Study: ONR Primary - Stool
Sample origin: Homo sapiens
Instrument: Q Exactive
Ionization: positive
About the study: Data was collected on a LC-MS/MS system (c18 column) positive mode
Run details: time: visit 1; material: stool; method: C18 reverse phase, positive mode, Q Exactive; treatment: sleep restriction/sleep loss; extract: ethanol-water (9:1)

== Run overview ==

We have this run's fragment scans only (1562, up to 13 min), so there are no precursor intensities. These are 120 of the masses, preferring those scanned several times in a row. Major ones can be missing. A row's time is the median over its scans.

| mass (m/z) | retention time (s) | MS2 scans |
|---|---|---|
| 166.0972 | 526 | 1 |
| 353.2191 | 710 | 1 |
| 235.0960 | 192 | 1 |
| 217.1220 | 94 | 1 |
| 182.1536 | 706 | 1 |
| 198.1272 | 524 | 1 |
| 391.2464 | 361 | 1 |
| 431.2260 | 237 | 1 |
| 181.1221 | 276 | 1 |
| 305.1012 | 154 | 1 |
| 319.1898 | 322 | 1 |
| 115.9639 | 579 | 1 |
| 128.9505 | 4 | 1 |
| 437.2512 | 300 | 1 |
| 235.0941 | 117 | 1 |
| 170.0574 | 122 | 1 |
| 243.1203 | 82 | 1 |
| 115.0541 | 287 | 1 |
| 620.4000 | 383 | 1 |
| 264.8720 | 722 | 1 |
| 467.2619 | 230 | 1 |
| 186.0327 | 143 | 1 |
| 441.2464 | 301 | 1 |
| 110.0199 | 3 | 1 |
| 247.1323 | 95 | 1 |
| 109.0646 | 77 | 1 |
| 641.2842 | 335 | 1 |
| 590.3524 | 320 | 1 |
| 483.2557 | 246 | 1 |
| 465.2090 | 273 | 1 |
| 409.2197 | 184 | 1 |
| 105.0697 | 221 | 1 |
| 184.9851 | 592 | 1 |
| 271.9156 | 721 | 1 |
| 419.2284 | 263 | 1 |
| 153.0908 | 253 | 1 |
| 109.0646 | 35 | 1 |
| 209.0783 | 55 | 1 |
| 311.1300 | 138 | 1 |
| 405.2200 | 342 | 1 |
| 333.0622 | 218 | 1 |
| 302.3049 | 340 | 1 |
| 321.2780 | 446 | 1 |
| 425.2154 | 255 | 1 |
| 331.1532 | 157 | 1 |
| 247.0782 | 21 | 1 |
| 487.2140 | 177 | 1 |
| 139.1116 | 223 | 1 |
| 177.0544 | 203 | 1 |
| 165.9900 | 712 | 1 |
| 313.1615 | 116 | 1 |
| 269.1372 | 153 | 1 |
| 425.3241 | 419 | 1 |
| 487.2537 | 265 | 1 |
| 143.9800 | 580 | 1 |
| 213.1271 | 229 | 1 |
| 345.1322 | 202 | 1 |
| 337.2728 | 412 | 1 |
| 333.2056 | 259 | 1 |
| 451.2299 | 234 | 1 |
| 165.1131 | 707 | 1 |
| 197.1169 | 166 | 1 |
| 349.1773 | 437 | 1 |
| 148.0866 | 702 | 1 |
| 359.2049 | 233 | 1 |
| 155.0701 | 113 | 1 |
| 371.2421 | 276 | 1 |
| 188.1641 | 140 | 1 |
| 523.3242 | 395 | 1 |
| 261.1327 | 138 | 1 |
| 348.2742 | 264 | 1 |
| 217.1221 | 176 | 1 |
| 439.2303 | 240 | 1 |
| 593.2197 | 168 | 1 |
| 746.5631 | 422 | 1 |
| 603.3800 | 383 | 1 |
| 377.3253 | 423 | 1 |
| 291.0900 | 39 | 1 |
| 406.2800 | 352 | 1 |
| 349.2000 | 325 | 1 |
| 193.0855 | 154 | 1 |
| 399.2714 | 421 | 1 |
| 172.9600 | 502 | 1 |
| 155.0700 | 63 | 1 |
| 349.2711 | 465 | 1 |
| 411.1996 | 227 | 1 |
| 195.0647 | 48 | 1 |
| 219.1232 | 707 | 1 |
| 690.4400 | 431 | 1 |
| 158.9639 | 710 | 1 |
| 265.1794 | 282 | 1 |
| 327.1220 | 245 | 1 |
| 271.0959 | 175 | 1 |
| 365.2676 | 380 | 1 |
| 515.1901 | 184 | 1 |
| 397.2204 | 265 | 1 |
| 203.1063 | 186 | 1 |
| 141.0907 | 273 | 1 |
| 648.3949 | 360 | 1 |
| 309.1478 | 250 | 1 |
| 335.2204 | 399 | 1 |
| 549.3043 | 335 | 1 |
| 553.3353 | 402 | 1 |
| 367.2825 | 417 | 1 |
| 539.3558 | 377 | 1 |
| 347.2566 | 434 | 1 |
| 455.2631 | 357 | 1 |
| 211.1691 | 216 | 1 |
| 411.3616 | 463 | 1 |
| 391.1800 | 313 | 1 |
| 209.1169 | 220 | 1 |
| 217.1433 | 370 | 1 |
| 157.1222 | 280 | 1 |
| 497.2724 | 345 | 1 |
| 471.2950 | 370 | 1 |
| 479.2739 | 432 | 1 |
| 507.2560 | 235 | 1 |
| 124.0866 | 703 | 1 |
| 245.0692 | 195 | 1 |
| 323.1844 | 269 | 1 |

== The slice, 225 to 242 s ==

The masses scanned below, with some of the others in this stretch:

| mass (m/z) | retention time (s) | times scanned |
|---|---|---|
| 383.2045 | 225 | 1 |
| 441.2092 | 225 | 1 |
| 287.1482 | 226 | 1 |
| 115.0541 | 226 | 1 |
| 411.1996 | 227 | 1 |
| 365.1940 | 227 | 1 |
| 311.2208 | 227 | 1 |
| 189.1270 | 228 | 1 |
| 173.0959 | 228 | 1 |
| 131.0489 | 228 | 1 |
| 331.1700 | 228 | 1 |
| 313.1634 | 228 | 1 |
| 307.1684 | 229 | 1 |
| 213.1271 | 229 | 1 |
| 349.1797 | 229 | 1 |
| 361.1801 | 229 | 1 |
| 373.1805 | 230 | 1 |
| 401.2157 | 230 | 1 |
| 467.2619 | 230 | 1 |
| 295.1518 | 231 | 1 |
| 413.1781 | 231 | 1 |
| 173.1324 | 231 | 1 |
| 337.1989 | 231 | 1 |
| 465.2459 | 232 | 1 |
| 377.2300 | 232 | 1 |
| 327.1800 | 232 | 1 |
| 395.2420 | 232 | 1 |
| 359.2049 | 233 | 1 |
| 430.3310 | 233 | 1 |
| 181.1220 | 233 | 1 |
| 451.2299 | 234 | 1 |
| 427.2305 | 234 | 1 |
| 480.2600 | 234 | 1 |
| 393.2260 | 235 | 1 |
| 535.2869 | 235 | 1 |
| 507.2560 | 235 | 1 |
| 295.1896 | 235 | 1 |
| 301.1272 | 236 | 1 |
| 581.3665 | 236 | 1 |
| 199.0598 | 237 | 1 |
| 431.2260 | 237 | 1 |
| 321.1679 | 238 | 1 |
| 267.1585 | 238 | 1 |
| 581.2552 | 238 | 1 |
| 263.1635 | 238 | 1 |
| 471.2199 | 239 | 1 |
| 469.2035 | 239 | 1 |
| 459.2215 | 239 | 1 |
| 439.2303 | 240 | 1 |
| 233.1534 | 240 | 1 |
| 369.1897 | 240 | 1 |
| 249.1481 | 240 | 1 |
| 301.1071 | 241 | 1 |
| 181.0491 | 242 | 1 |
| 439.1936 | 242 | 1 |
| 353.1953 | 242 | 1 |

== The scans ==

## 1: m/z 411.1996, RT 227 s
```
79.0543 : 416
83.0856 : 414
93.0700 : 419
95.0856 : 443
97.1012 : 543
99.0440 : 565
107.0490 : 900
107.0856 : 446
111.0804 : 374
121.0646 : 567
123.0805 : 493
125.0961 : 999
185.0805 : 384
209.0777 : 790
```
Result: Low-mass fragments fit 121.0646 C8H9O+, 111.0804 C7H11O+, 107.0856 C8H11+, 107.0490 C7H7O+, 99.0440 C5H7O2+, 97.1012 C7H13+, 95.0856 C7H11+, 93.0700 C7H9+, 83.0856 C6H11+, 79.0543 C6H7+. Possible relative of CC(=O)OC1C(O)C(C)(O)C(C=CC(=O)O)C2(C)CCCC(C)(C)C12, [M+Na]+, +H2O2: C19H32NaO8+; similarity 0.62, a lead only.

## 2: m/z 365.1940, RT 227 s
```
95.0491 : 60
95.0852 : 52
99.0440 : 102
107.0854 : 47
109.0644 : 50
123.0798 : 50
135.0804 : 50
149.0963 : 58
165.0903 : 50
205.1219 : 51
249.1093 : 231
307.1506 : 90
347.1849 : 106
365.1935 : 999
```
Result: Best ion formula, uncertain: C18H30NaO6+. Confidence 0.55.
Peak formulas, by exact mass:
  95.0491: C6H7O+
  95.0852: C7H11+
  99.0440: C5H7O2+
  107.0854: C8H11+
  109.0644: C7H9O+
  149.0963: C10H13O+
  165.0903: C10H13O2+
  205.1219: C13H17O2+
  249.1093: C12H18NaO4+
  307.1506: C15H24NaO5+
  365.1935: C18H30NaO6+ precursor

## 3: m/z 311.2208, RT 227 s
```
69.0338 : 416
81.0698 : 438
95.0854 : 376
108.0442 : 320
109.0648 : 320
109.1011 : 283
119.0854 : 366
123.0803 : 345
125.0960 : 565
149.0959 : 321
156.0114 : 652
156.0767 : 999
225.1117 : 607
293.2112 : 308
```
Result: Best ion formula, uncertain: C18H31O4+. Confidence 0.78.
Peak formulas, by exact mass:
  69.0338: C4H5O+
  81.0698: C6H9+
  95.0854: C7H11+
  109.0648: C7H9O+
  109.1011: C8H13+
  119.0854: C9H11+
  149.0959: C10H13O+
  225.1117: C12H17O4+
  293.2112: C18H29O3+

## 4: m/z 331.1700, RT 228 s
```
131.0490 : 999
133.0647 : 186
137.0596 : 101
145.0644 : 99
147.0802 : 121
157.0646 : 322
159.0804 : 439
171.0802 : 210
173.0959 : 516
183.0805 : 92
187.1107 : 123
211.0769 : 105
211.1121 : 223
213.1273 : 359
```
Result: No annotation.

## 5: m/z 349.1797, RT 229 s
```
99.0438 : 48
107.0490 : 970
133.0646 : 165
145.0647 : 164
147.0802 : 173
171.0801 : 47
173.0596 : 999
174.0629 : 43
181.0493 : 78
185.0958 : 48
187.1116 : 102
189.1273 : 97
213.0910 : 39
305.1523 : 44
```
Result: Best ion formula, uncertain: C23H25O3+. Confidence 0.58.
Peak formulas, by exact mass:
  99.0438: C5H7O2+
  107.0490: C7H7O+
  133.0646: C9H9O+
  145.0647: C10H9O+
  147.0802: C10H11O+
  171.0801: C12H11O+
  173.0596: C11H9O2+
  185.0958: C13H13O+
  187.1116: C13H15O+
  189.1273: C13H17O+

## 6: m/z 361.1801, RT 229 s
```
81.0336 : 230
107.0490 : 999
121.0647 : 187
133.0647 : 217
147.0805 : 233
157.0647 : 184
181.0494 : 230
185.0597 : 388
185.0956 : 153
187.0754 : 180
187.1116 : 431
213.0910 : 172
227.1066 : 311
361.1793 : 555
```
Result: Candidate ion formulas, none certain: C24H25O3+ 0.66. If C24H25O3+: fragment formulas: 227.1066 C15H15O2+, 213.0910 C14H13O2+, 187.1116 C13H15O+, 187.0754 C12H11O2+, 185.0956 C13H13O+, 185.0597 C12H9O2+, 157.0647 C11H9O+, 147.0805 C10H11O+, 133.0647 C9H9O+, 121.0647 C8H9O+, 107.0490 C7H7O+, 81.0336 C5H5O+.

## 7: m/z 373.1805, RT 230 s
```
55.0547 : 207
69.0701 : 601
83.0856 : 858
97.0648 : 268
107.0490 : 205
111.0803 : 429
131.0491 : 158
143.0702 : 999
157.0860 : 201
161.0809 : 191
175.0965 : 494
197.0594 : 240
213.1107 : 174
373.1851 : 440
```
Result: Low-mass fragments fit 161.0809 C7H13O4+, 157.0860 C8H13O3+, 143.0702 C7H11O3+, 111.0803 C7H11O+, 107.0490 C7H7O+, 97.0648 C6H9O+, 83.0856 C6H11+, 69.0701 C5H9+, 55.0547 C4H7+. Candidate ion formulas, none certain: C13H29N2O10+ 0.35.

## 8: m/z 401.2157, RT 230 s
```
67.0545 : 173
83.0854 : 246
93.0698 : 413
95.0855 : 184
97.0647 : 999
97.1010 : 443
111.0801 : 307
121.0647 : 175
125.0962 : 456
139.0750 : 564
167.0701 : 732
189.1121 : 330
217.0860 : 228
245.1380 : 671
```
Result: Candidate ion formulas, none certain: C20H33O8+ 0.72. The first would be C20H32O8 as [M+H]+. If C20H33O8+: fragments: 245.1380 C12H21O5+, 217.0860 C13H13O3+, 189.1121 C9H17O4+, 167.0701 C9H11O3+, 139.0750 C8H11O2+, 121.0647 C8H9O+, 111.0801 C7H11O+, 97.1010 C7H13+, 97.0647 C6H9O+, 95.0855 C7H11+, 93.0698 C7H9+, 83.0854 C6H11+, 67.0545 C5H7+.

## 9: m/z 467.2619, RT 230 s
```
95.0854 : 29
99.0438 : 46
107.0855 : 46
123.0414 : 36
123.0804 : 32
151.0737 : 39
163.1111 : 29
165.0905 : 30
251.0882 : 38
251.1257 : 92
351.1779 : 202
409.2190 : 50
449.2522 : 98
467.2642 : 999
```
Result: Neutral losses: H2O to 449.2522. Low-mass fragments fit 107.0855 C8H11+, 99.0438 C5H7O2+, 95.0854 C7H11+. Candidate ion formulas, none certain: C23H40NaO8+ 0.27; C24H36N4NaO4+ 0.12.

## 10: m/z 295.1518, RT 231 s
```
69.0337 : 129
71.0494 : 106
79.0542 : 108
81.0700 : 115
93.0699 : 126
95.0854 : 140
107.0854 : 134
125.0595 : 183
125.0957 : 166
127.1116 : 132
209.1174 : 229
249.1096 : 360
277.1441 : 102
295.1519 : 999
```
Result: Neutral losses: C2H6O to 249.1096. Low-mass fragments fit 127.1116 C8H15O+, 125.0595 C7H9O2+, 107.0854 C8H11+, 95.0854 C7H11+, 93.0699 C7H9+, 81.0700 C6H9+, 79.0542 C6H7+, 71.0494 C4H7O+, 69.0337 C4H5O+. Candidate ion formulas, none certain: C14H24NaO5+ 0.15.

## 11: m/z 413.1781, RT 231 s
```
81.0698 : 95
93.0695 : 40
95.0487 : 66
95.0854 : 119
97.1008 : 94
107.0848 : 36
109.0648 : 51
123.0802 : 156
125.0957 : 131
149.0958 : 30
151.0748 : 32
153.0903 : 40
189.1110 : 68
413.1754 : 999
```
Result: Low-mass fragments fit 149.0958 C10H13O+, 109.0648 C7H9O+, 97.1008 C7H13+, 95.0854 C7H11+, 95.0487 C6H7O+, 93.0695 C7H9+, 81.0698 C6H9+.

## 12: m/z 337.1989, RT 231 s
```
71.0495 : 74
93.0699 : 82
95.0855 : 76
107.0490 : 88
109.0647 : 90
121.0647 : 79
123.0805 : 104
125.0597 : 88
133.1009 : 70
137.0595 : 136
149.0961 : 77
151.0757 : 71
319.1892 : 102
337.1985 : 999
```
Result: Neutral losses: H2O to 319.1892. Low-mass fragments fit 133.1009 C10H13+, 125.0597 C7H9O2+, 121.0647 C8H9O+, 109.0647 C7H9O+, 107.0490 C7H7O+, 95.0855 C7H11+, 93.0699 C7H9+, 71.0495 C4H7O+.

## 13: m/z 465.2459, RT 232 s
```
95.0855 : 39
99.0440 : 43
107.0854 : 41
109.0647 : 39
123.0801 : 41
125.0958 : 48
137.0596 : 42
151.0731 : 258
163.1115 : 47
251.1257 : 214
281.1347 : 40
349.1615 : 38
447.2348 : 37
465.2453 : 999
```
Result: Neutral losses: H2O to 447.2348. Low-mass fragments fit 163.1115 C11H15O+, 137.0596 C8H9O2+, 109.0647 C7H9O+, 107.0854 C8H11+, 99.0440 C5H7O2+, 95.0855 C7H11+. Candidate ion formulas, none certain: C23H38NaO8+ 0.10.

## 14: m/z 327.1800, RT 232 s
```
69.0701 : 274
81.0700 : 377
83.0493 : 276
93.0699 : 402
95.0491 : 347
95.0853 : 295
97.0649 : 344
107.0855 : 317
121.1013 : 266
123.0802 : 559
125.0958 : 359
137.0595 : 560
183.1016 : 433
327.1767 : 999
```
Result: Candidate ion formulas, none certain: C17H27O6+ 0.84. If C17H27O6+: fragment formulas: 183.1016 C10H15O3+, 137.0595 C8H9O2+, 107.0855 C8H11+, 97.0649 C6H9O+, 95.0853 C7H11+, 95.0491 C6H7O+, 93.0699 C7H9+, 83.0493 C5H7O+, 81.0700 C6H9+, 69.0701 C5H9+. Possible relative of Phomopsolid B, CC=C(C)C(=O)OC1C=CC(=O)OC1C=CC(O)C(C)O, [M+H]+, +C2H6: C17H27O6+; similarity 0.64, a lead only.

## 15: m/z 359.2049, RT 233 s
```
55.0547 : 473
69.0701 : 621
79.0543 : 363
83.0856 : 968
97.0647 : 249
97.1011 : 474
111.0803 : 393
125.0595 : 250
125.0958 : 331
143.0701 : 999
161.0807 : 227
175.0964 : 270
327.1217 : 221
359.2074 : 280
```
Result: Ion C18H31O7+, likely [M+H]+ of C18H30O7; structure open. Confidence 0.83.
Peak formulas, by exact mass:
  55.0547: C4H7+
  69.0701: C5H9+
  79.0543: C6H7+
  83.0856: C6H11+
  97.0647: C6H9O+
  97.1011: C7H13+
  111.0803: C7H11O+
  125.0595: C7H9O2+
  143.0701: C7H11O3+
  161.0807: C7H13O4+
  175.0964: C8H15O4+
  359.2074: C18H31O7+ precursor
Candidates for C18H30O7 [M+H]+, with the chance of each:
  13% 9-[(8-carboxyoctanoyl)oxy]-9-oxononanoic acid, O=C(O)CCCCCCCC(=O)OC(=O)CCCCCCCC(=O)O
  87% none of these

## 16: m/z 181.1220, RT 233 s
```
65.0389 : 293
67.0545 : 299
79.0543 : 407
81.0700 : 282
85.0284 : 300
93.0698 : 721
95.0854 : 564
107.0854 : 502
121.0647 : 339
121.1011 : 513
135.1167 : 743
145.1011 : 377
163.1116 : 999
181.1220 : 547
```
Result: Ion C11H17O2+, likely [M+H]+ of C11H16O2; structure open. Confidence 0.85.
Peak formulas, by exact mass:
  65.0389: C5H5+
  67.0545: C5H7+
  79.0543: C6H7+
  81.0700: C6H9+
  85.0284: C4H5O2+
  93.0698: C7H9+
  95.0854: C7H11+
  107.0854: C8H11+
  121.0647: C8H9O+
  135.1167: C10H15+
  145.1011: C11H13+
  163.1116: C11H15O+
  181.1220: C11H17O2+ precursor
Candidates for C11H16O2 [M+H]+, with the chance of each:
  15% Dihydroactinidiolide, CC1(C)CCCC2(C)OC(=O)C=C12
  85% none of these

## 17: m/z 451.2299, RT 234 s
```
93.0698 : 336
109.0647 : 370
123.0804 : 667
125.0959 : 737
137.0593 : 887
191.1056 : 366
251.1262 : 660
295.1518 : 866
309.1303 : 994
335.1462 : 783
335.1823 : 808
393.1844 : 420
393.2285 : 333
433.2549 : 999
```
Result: Low-mass fragments fit 109.0647 C7H9O+, 93.0698 C7H9+.

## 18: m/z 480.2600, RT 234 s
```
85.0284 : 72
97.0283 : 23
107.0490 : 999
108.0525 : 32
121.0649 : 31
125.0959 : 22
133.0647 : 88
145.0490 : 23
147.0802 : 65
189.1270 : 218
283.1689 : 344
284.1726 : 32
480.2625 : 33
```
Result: Level 2: 2-[1,7-bis(4-hydroxyphenyl)heptan-3-yloxy]-6-(hydroxymethyl)oxane-3,4,5-triol | C25H34O8 | [M+NH4]+ | OCC1OC(OC(CCCCc2ccc(O)cc2)CCc2ccc(O)cc2)C(O)C(O)C1O Isomers are not excluded.
Peak formulas, by exact mass:
  85.0284: C4H5O2+
  97.0283: C5H5O2+
  107.0490: C7H7O+
  121.0649: C8H9O+
  133.0647: C9H9O+
  145.0490: C6H9O4+
  147.0802: C10H11O+
  189.1270: C13H17O+
  283.1689: C19H23O2+
  480.2625: C25H38NO8+ precursor

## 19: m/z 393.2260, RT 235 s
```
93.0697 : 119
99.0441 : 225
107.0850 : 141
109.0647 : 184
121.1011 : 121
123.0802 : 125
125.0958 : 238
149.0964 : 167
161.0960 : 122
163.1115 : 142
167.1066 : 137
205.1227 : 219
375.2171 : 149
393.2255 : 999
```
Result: Best ion formula, uncertain: C20H34NaO6+. Confidence 0.78.
Peak formulas, by exact mass:
  93.0697: C7H9+
  99.0441: C5H7O2+
  107.0850: C8H11+
  109.0647: C7H9O+
  149.0964: C10H13O+
  161.0960: C11H13O+
  163.1115: C11H15O+
  167.1066: C10H15O2+
  205.1227: C13H17O2+
  393.2255: C20H34NaO6+ precursor

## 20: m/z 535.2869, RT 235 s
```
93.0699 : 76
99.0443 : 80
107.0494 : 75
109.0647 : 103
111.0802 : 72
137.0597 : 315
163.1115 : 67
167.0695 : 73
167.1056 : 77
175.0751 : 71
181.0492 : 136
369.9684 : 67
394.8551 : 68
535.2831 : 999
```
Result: Low-mass fragments fit 163.1115 C11H15O+, 137.0597 C8H9O2+, 111.0802 C7H11O+, 109.0647 C7H9O+, 107.0494 C7H7O+, 99.0443 C5H7O2+, 93.0699 C7H9+.

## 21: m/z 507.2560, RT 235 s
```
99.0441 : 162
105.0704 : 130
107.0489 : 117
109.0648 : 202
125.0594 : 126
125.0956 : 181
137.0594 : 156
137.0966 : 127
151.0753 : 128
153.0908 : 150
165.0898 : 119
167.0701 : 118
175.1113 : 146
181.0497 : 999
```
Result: Low-mass fragments fit 151.0753 C9H11O2+, 125.0594 C7H9O2+, 109.0648 C7H9O+, 107.0489 C7H7O+, 99.0441 C5H7O2+.

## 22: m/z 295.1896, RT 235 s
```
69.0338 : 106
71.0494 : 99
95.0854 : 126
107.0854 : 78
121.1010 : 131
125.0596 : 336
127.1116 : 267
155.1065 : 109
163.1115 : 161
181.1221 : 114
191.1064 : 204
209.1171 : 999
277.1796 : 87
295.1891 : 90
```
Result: Ion C17H27O4+, likely [M+H]+ of C17H26O4; structure open. Confidence 0.88.
Peak formulas, by exact mass:
  69.0338: C4H5O+
  71.0494: C4H7O+
  95.0854: C7H11+
  107.0854: C8H11+
  125.0596: C7H9O2+
  127.1116: C8H15O+
  155.1065: C9H15O2+
  163.1115: C11H15O+
  181.1221: C11H17O2+
  191.1064: C12H15O2+
  209.1171: C12H17O3+
  277.1796: C17H25O3+
  295.1891: C17H27O4+ precursor

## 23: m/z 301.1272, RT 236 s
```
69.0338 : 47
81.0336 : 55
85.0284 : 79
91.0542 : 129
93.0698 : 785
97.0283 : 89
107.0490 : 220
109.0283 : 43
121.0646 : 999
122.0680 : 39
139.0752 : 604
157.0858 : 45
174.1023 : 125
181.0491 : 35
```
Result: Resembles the [M+H-H2O]+ spectrum of Bartsioside (OCC1=CCC2C=COC(OC3OC(CO)C(O)C(O)C3O)C12, m/z 313.1282); the precursor differs by -C. That gives C14H21O7+. Treat the relationship as a lead only.
Peak formulas, by exact mass:
  69.0338: C4H5O+
  81.0336: C5H5O+
  85.0284: C4H5O2+
  91.0542: C7H7+
  93.0698: C7H9+
  97.0283: C5H5O2+
  107.0490: C7H7O+
  121.0646: C8H9O+
  139.0752: C8H11O2+

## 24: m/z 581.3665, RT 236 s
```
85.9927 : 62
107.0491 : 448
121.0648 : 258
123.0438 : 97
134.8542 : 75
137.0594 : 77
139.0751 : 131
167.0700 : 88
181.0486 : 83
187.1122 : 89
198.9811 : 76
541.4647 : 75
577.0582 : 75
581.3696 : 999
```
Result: Low-mass fragments fit 123.0438 C7H7O2+, 121.0648 C8H9O+, 107.0491 C7H7O+.

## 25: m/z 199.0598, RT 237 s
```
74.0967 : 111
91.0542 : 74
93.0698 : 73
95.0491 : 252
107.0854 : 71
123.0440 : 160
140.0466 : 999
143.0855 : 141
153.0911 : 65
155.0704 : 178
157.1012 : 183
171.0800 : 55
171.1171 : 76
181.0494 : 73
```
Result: Composition C9H11O5+; not identified further. Another ion of the same compound would help confirm this. Confidence 0.97.
Peak formulas, by exact mass:
  91.0542: C7H7+
  93.0698: C7H9+
  95.0491: C6H7O+
  123.0440: C7H7O2+
  140.0466: C7H8O3+•
  155.0704: C8H11O3+
  181.0494: C9H9O4+

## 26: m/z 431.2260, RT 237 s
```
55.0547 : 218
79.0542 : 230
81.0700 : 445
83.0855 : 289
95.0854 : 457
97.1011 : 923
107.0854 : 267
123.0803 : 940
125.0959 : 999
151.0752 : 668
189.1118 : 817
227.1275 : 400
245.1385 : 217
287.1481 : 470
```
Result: Best ion formula, uncertain: C21H35O9+.
Peak formulas, by exact mass:
  55.0547: C4H7+
  79.0542: C6H7+
  81.0700: C6H9+
  83.0855: C6H11+
  95.0854: C7H11+
  97.1011: C7H13+
  107.0854: C8H11+
  151.0752: C9H11O2+
  189.1118: C9H17O4+
  227.1275: C12H19O4+
  245.1385: C12H21O5+
  287.1481: C14H23O6+

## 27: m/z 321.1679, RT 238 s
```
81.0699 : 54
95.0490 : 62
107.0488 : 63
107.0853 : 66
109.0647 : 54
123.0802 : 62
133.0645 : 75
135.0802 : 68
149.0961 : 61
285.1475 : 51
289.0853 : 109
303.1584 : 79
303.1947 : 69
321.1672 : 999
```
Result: Neutral losses: H2O to 303.1584, 2 H2O to 285.1475. Low-mass fragments fit 149.0961 C10H13O+, 109.0647 C7H9O+, 107.0853 C8H11+, 107.0488 C7H7O+, 95.0490 C6H7O+, 81.0699 C6H9+.

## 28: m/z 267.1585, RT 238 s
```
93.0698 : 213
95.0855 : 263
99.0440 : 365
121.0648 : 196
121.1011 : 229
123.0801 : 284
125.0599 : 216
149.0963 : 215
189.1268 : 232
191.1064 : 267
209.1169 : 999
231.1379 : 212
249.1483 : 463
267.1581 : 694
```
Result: Neutral losses: H2O to 249.1483, 2 H2O to 231.1379. Low-mass fragments fit 149.0963 C10H13O+, 125.0599 C7H9O2+, 121.0648 C8H9O+, 99.0440 C5H7O2+, 95.0855 C7H11+, 93.0698 C7H9+.

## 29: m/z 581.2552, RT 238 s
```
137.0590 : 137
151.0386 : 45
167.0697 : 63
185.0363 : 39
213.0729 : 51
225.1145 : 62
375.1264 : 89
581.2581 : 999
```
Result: Best ion formula, uncertain: C27H42NaO12+. Confidence 0.51.
Peak formulas, by exact mass:
  137.0590: C8H9O2+
  151.0386: C8H7O3+
  167.0697: C9H11O3+
  213.0729: C8H14NaO5+
  375.1264: C14H24NaO10+
  581.2581: C27H42NaO12+ precursor

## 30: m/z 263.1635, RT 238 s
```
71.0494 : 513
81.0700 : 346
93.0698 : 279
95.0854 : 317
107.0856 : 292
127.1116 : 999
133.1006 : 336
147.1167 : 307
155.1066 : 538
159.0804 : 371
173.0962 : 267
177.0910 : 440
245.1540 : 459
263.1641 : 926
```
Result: Composition C16H23O3+; not identified further. Confidence 1.00.
Peak formulas, by exact mass:
  71.0494: C4H7O+
  81.0700: C6H9+
  93.0698: C7H9+
  95.0854: C7H11+
  107.0856: C8H11+
  127.1116: C8H15O+
  133.1006: C10H13+
  147.1167: C11H15+
  155.1066: C9H15O2+
  159.0804: C11H11O+
  173.0962: C12H13O+
  177.0910: C11H13O2+
  245.1540: C16H21O2+
  263.1641: C16H23O3+ precursor

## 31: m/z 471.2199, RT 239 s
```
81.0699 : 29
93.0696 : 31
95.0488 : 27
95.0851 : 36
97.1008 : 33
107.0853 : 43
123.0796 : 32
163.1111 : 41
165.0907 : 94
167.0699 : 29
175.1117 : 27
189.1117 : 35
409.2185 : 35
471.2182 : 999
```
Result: Low-mass fragments fit 107.0853 C8H11+, 97.1008 C7H13+, 95.0851 C7H11+, 95.0488 C6H7O+, 93.0696 C7H9+, 81.0699 C6H9+. Candidate ion formulas, none certain: C21H36NaO10+ 0.11.

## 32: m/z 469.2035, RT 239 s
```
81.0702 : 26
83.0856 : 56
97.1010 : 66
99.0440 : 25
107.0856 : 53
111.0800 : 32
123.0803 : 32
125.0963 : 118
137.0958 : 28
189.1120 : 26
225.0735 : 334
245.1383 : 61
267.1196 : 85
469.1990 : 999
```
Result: Low-mass fragments fit 137.0958 C9H13O+, 111.0800 C7H11O+, 107.0856 C8H11+, 99.0440 C5H7O2+, 97.1010 C7H13+, 83.0856 C6H11+, 81.0702 C6H9+. Candidate ion formulas, none certain: C27H33O5S+ 0.35; C21H34NaO10+ 0.21.

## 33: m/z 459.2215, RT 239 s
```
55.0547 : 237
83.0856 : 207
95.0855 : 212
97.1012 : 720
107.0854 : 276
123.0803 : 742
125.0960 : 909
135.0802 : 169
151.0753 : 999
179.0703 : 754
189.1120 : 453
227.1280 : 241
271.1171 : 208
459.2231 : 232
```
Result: Ion C22H35O10+, likely [M+H]+ of C22H34O10; structure open. Confidence 0.84.
Peak formulas, by exact mass:
  55.0547: C4H7+
  83.0856: C6H11+
  95.0855: C7H11+
  97.1012: C7H13+
  107.0854: C8H11+
  151.0753: C9H11O2+
  179.0703: C10H11O3+
  189.1120: C9H17O4+
  227.1280: C12H19O4+
  271.1171: C13H19O6+
  459.2231: C22H35O10+ precursor

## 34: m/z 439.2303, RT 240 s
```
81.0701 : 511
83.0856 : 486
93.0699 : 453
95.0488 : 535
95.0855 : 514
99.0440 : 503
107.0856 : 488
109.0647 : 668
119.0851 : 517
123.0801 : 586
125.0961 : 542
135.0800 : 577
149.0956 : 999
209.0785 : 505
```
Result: Best ion formula, uncertain: C21H36NaO8+. Another ion of the same compound would help confirm this. Confidence 0.54.
Peak formulas, by exact mass:
  81.0701: C6H9+
  83.0856: C6H11+
  93.0699: C7H9+
  95.0488: C6H7O+
  95.0855: C7H11+
  99.0440: C5H7O2+
  107.0856: C8H11+
  109.0647: C7H9O+
  119.0851: C9H11+
  149.0956: C10H13O+
  209.0785: C9H14NaO4+

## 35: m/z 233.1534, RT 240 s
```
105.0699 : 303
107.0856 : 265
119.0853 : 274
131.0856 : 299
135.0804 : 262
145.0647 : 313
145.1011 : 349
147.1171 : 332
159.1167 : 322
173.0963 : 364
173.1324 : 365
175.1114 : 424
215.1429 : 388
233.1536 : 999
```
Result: Composition C15H21O2+; not identified further. Confidence 1.00.
Peak formulas, by exact mass:
  105.0699: C8H9+
  107.0856: C8H11+
  119.0853: C9H11+
  131.0856: C10H11+
  145.0647: C10H9O+
  145.1011: C11H13+
  147.1171: C11H15+
  159.1167: C12H15+
  173.0963: C12H13O+
  173.1324: C13H17+
  175.1114: C12H15O+
  215.1429: C15H19O+
  233.1536: C15H21O2+ precursor

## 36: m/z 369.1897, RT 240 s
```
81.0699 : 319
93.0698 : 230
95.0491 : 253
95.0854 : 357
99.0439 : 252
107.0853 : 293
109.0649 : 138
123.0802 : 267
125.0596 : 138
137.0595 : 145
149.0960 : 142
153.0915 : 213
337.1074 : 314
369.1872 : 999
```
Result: Low-mass fragments fit 149.0960 C10H13O+, 125.0596 C7H9O2+, 109.0649 C7H9O+, 107.0853 C8H11+, 99.0439 C5H7O2+, 95.0854 C7H11+, 95.0491 C6H7O+, 93.0698 C7H9+, 81.0699 C6H9+.

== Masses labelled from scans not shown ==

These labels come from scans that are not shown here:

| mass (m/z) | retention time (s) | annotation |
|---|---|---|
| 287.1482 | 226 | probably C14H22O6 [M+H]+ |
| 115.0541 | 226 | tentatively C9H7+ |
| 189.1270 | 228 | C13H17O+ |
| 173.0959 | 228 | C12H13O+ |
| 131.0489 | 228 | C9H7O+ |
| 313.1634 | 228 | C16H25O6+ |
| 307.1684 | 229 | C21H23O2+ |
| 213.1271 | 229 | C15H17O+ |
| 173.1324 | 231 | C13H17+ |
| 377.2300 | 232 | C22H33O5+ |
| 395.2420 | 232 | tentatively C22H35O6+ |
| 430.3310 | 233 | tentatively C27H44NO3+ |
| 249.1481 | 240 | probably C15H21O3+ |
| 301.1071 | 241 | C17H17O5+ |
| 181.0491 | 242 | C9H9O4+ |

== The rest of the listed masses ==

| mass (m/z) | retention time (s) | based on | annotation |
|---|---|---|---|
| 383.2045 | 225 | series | likely a PEG-type polymer or detergent, one of a series 44.026 Da apart in neutral mass |
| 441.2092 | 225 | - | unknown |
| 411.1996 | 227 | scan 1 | unknown |
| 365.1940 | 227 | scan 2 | tentatively C18H30NaO6+ |
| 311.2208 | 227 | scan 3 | tentatively C18H31O4+ |
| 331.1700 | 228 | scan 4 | unknown |
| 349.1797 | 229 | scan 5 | tentatively C23H25O3+ |
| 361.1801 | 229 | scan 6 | unknown |
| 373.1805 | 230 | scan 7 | unknown |
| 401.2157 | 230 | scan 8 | unknown |
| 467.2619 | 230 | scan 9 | unknown |
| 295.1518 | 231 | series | likely a PEG-type polymer or detergent, one of a series 44.026 Da apart in neutral mass |
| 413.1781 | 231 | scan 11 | unknown |
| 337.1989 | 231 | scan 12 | unknown |
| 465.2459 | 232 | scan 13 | unknown |
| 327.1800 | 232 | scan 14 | unknown |
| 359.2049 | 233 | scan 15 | probably C18H30O7 [M+H]+ |
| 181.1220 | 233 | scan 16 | probably C11H16O2 [M+H]+ |
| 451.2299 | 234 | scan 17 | unknown |
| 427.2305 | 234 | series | likely a PEG-type polymer or detergent, one of a series 44.026 Da apart in neutral mass |
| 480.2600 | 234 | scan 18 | putatively 2-[1,7-bis(4-hydroxyphenyl)heptan-3-yloxy]-6-(hydroxymethyl)oxane-3,4,5-triol or an isomer, C25H34O8 [M+NH4]+ |
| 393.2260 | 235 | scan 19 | tentatively C20H34NaO6+ |
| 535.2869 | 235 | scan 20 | unknown |
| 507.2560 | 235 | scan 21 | unknown |
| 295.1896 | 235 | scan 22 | probably C17H26O4 [M+H]+ |
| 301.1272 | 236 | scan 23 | C14H21O7+ |
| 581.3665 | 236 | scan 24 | unknown |
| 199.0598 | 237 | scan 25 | probably C9H11O5+ |
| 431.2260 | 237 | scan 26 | tentatively C21H35O9+ |
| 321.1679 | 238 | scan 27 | unknown |
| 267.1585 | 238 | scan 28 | unknown |
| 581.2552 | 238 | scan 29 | tentatively C27H42NaO12+ |
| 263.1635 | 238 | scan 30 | C16H23O3+ |
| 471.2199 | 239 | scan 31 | unknown |
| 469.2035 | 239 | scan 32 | unknown |
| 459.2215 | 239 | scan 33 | probably C22H34O10 [M+H]+ |
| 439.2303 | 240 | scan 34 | tentatively C21H36NaO8+ |
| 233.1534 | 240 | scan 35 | C15H21O2+ |
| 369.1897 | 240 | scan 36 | unknown |
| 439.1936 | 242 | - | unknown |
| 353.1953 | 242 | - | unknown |